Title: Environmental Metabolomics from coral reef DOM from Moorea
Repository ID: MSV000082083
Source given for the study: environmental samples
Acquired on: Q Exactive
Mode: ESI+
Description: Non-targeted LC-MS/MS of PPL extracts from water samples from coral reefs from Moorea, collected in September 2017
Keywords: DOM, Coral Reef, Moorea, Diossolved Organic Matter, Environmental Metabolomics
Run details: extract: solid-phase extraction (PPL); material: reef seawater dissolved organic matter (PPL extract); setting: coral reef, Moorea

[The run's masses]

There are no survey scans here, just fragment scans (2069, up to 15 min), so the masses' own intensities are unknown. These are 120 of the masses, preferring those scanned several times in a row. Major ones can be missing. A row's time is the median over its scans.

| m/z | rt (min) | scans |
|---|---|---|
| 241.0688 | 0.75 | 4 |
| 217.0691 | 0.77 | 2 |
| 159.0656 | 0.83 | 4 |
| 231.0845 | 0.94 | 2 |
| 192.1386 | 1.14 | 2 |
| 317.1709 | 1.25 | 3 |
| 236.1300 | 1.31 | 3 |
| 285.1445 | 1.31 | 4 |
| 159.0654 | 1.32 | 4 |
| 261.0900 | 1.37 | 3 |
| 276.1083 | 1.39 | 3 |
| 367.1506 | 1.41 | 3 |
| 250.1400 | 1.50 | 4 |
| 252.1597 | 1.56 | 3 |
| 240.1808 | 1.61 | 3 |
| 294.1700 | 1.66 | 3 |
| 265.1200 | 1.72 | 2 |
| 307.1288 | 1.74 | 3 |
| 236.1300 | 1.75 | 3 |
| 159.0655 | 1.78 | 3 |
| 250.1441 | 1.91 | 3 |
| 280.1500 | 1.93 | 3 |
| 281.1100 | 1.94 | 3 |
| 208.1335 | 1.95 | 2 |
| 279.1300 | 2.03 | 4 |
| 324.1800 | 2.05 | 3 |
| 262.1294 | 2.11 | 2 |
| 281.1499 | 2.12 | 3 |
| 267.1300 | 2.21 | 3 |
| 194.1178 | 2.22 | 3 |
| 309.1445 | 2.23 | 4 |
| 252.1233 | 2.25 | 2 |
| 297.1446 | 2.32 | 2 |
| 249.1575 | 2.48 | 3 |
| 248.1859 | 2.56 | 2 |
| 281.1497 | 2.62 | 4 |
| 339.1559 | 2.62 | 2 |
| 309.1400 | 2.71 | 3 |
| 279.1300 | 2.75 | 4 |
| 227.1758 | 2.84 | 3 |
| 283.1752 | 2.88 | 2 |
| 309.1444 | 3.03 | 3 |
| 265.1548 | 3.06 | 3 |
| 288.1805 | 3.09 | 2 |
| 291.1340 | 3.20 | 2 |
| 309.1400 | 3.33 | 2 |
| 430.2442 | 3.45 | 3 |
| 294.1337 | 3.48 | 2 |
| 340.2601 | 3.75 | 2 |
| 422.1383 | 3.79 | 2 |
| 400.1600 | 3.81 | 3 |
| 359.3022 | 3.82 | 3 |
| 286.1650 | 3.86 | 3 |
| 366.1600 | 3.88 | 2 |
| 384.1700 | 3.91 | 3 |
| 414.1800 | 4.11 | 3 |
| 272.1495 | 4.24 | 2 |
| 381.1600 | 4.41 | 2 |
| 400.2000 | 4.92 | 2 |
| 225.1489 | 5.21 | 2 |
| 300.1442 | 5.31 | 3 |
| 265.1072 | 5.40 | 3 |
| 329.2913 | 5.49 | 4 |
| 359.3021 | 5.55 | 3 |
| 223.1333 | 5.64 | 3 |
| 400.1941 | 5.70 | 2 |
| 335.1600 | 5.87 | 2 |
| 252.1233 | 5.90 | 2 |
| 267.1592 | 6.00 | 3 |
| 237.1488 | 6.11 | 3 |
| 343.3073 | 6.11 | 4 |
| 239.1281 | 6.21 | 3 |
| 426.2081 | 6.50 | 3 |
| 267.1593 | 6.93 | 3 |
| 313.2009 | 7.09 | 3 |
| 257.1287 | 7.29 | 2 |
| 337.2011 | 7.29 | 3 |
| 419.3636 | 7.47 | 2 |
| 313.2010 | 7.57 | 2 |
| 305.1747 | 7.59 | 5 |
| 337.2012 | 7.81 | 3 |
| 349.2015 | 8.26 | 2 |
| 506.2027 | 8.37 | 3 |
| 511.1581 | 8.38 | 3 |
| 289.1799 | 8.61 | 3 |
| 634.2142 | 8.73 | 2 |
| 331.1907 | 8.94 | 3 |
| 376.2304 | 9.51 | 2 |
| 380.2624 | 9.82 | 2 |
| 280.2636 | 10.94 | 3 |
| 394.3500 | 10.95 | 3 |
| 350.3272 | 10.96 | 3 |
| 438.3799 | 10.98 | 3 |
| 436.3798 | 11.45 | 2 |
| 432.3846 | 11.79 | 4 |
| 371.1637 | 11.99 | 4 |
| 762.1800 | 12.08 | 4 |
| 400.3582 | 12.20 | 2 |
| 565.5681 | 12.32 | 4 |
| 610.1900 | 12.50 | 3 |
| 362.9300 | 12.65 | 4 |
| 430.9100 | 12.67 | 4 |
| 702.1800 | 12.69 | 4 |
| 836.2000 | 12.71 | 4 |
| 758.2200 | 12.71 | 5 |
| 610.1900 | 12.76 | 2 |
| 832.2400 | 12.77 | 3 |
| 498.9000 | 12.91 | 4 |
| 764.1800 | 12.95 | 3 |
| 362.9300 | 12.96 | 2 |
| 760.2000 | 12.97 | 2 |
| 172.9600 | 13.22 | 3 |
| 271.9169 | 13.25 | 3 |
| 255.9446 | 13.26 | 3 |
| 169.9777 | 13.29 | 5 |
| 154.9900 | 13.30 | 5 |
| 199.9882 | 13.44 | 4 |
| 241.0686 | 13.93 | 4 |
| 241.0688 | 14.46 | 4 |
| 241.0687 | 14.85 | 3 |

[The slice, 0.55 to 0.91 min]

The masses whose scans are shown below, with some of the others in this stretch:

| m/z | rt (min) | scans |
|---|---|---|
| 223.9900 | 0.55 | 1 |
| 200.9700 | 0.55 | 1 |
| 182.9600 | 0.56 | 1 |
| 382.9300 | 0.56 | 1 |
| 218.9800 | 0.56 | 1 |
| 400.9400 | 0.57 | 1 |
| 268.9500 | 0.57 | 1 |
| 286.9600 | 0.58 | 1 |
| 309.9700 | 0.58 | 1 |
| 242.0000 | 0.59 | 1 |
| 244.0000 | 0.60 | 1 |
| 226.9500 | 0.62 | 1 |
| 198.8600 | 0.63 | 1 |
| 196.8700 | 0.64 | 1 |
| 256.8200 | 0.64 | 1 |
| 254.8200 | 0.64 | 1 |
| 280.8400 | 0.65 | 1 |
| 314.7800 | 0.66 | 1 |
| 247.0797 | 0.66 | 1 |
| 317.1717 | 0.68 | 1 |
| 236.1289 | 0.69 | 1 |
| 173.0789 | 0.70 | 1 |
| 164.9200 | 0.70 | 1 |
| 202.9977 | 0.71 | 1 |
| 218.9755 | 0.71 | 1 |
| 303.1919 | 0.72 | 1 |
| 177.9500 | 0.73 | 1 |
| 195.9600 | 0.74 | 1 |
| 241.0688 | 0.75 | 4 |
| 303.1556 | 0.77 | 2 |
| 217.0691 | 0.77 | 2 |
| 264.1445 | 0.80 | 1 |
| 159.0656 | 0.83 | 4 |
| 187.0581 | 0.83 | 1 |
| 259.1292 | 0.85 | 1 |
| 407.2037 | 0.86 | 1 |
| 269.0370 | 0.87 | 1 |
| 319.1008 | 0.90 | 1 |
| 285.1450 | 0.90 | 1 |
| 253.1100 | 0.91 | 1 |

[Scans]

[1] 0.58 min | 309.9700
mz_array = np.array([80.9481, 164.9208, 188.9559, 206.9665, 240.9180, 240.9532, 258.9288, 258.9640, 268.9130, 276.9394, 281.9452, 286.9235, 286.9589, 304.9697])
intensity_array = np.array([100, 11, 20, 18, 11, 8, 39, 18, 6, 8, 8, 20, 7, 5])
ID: Likely inorganic or metal-containing ion.

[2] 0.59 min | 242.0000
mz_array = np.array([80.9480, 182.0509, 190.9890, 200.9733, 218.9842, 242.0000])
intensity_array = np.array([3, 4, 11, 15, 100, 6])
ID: Likely inorganic or metal-containing ion.

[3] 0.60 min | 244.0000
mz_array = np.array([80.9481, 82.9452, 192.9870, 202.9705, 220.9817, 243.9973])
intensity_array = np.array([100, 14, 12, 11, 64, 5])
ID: Likely inorganic or metal-containing ion.

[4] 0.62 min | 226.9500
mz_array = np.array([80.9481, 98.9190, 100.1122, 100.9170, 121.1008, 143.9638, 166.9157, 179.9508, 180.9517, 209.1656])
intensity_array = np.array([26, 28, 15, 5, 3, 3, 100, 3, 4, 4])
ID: Likely salt cluster ion.

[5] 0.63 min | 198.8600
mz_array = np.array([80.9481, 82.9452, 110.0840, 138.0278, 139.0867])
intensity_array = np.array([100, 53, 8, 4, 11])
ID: Likely inorganic or metal-containing ion.

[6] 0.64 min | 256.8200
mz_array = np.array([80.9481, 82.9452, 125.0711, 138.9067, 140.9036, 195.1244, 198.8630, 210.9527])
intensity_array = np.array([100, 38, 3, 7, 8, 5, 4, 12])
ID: Likely inorganic or metal-containing ion.

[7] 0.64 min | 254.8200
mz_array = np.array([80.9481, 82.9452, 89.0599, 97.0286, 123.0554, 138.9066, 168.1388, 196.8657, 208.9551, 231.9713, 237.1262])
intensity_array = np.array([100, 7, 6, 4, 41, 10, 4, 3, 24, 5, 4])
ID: Likely inorganic or metal-containing ion. A better scan would help confirm this.

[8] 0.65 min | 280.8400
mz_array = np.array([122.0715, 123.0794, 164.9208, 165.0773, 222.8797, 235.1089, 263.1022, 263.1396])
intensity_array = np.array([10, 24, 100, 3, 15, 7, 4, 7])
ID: Likely inorganic or metal-containing ion.

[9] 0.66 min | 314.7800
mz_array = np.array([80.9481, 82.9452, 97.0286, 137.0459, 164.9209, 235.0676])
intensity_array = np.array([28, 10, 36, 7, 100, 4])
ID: Likely inorganic or metal-containing ion.

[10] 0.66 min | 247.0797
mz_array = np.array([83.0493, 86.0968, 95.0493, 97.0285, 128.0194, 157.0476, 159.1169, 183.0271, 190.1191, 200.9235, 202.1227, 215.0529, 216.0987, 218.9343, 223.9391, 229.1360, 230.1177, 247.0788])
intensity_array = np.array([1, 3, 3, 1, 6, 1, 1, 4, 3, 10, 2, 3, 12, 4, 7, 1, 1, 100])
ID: Losses from the precursor: CH4O to 215.0529. By mass alone: 159.1169 C12H15+, 97.0285 C5H5O2+, 95.0493 C6H7O+, 83.0493 C5H7O+. No confident formula. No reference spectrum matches.

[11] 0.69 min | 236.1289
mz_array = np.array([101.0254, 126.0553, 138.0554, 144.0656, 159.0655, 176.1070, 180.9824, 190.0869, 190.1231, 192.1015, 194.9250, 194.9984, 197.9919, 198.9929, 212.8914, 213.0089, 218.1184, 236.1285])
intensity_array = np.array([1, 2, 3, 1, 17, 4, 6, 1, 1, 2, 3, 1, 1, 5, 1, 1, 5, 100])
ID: Ion formula C13H18NO3+; adduct and structure open. A better scan would help confirm this.

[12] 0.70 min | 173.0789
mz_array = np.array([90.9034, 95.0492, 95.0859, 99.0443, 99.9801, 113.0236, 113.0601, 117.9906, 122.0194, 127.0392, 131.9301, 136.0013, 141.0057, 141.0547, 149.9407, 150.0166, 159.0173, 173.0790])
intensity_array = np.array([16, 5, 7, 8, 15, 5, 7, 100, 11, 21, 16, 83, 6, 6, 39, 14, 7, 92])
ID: Ion formula probably C6H14NaO4+. This ion alone may not settle the call. Some main peaks are unassigned, so the spectrum may be mixed.

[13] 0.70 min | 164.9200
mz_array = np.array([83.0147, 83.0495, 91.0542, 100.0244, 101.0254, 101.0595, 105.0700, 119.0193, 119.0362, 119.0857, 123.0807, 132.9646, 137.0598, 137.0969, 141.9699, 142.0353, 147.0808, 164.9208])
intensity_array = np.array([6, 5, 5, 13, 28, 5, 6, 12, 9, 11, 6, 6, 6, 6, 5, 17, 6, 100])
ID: No confident formula. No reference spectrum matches.

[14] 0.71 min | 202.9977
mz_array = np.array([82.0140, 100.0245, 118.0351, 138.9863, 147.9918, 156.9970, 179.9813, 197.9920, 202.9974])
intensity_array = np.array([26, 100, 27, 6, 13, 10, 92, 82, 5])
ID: Probably not a sample metabolite as such: magnesium adduct ion, MgC4H7N2O4S+.

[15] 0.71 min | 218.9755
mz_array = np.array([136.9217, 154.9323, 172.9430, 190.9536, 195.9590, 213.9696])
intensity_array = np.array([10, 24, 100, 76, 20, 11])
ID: Likely inorganic or metal-containing ion.

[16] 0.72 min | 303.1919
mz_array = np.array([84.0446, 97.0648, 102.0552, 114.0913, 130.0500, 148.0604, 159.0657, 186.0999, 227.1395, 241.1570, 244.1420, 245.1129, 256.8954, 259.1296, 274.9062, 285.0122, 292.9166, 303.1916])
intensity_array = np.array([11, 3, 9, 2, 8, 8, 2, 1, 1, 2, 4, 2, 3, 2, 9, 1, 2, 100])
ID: C14H27N2O5+; most likely C14H26N2O5 as [M+H]+. No structure assigned.
Fragment ions:
  303.1916: precursor
  259.1296: C11H19N2O5+ loss of C3H8
  245.1129: C10H17N2O5+ loss of C4H10
  227.1395: C11H19N2O3+ loss of C3H8O2
  159.0657: C7H11O4+
  148.0604: C5H10NO4+
  130.0500: C5H8NO3+
  114.0913: C6H12NO+
  102.0552: C4H8NO2+
  97.0648: C6H9O+
  84.0446: C4H6NO+

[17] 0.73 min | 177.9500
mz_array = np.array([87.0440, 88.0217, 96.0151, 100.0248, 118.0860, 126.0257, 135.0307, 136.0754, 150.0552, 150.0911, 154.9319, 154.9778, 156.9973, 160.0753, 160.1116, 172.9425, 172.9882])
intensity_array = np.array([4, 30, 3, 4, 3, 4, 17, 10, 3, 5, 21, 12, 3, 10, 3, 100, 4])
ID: No confident formula. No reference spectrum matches.

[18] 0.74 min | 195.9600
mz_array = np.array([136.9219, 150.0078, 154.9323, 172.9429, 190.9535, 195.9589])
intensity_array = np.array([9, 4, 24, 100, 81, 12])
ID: Likely inorganic or metal-containing ion.

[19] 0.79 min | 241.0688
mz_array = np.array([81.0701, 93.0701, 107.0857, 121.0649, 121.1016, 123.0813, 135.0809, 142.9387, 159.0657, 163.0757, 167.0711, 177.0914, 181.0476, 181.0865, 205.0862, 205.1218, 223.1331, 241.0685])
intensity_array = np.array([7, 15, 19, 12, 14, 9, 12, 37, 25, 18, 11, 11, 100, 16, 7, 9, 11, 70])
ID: [M+Na]+ of C9H14O6; a weak lead is triacetin, CC(=O)OCC(COC(C)=O)OC(C)=O or something close to it.
Fragment ions:
  241.0685: precursor
  181.0476: C7H10NaO4+ loss of C2H4O2
  167.0711: C9H11O3+
  159.0657: C7H11O4+ loss of C2H3NaO2
  123.0813: C8H11O+
  121.0649: C8H9O+
  93.0701: C7H9+
  81.0701: C6H9+
Possible structures for C9H14O6 [M+Na]+ (probability):
  triacetin, CC(=O)OCC(COC(C)=O)OC(C)=O: 0.13
  something else: 0.87

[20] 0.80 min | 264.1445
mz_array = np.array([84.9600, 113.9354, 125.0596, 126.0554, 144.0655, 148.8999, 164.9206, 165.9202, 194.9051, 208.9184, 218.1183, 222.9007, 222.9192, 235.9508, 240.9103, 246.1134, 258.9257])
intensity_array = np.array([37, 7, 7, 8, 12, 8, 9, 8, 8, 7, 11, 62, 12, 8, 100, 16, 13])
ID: Likely inorganic or metal-containing ion.

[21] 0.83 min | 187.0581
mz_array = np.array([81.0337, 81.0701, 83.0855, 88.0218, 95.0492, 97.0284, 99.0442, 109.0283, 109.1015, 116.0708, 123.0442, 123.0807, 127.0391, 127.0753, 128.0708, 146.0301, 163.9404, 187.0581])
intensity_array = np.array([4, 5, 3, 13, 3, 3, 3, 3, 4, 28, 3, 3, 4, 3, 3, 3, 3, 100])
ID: Ion formula probably C6H12NaO5+. A better scan would help confirm this.

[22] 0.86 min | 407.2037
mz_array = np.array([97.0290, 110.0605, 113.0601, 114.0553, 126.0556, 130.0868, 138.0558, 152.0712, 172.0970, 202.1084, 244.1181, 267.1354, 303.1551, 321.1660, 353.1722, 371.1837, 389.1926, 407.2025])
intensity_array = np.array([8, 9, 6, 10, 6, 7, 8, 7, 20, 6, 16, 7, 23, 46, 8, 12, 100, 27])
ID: Losses from the precursor: H2O to 389.1926, 2 H2O to 371.1837. By mass alone: 172.0970 C8H14NO3+, 152.0712 C8H10NO2+, 130.0868 C6H12NO2+, 126.0556 C6H8NO2+, 114.0553 C5H8NO2+, 113.0601 C6H9O2+, 110.0605 C6H8NO+, 97.0290 C5H5O2+. Tentative formulas, best first: C17H31N2O9+ 0.33. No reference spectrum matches.

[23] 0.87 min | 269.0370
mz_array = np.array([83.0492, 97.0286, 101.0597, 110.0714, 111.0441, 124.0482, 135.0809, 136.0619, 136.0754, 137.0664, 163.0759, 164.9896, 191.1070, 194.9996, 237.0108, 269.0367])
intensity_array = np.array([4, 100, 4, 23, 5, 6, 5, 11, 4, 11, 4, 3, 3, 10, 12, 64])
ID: Losses from the precursor: CH4O to 237.0108. Tentative formulas, best first: C16H10ClO2+ 0.08. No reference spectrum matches.

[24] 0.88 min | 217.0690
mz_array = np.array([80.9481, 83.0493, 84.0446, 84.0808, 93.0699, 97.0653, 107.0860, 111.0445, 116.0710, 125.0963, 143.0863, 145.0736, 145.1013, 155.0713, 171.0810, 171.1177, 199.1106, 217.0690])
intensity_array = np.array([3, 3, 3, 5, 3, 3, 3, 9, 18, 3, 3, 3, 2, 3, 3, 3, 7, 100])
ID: By mass alone: 145.1013 C11H13+, 93.0699 C7H9+, 84.0446 C4H6NO+, 83.0493 C5H7O+. No confident formula. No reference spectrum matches.

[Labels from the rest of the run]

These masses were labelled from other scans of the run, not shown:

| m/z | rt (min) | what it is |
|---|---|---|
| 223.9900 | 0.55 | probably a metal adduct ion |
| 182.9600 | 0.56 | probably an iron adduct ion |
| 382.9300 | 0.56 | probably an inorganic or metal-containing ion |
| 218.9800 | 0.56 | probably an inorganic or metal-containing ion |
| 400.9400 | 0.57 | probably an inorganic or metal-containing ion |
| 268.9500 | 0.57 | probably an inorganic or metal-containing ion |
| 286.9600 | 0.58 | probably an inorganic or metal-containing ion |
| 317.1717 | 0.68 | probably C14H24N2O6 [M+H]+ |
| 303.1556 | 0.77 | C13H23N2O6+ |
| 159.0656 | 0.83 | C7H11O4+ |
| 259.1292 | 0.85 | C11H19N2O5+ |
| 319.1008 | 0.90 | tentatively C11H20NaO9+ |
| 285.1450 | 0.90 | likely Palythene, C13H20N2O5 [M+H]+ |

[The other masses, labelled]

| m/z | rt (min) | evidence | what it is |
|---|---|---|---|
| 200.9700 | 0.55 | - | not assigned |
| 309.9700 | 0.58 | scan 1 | probably an inorganic or metal-containing ion |
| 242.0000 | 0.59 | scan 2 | probably an inorganic or metal-containing ion |
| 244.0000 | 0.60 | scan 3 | probably an inorganic or metal-containing ion |
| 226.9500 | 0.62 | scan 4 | probably a salt cluster ion |
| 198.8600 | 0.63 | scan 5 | probably an inorganic or metal-containing ion |
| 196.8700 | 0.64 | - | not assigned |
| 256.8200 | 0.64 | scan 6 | probably an inorganic or metal-containing ion |
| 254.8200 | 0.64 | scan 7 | probably an inorganic or metal-containing ion |
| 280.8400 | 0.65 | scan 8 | probably an inorganic or metal-containing ion |
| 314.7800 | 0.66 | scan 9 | probably an inorganic or metal-containing ion |
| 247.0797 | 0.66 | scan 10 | not assigned |
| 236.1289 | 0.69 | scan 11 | probably C13H18NO3+ |
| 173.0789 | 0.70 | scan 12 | tentatively C6H14NaO4+ (the spectrum may be mixed) |
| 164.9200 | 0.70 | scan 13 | not assigned |
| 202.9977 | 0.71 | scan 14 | probably a magnesium adduct ion |
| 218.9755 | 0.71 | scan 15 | probably an inorganic or metal-containing ion |
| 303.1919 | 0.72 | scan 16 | probably C14H26N2O5 [M+H]+ |
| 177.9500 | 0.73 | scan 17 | not assigned |
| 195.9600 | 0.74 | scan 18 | probably an inorganic or metal-containing ion |
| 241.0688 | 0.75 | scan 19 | tentatively triacetin or an isomer, C9H14O6 [M+Na]+ |
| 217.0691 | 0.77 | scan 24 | not assigned |
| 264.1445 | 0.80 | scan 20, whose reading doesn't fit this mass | not assigned |
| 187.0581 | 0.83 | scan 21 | tentatively C6H12NaO5+ |
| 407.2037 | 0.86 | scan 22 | not assigned |
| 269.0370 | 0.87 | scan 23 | not assigned |
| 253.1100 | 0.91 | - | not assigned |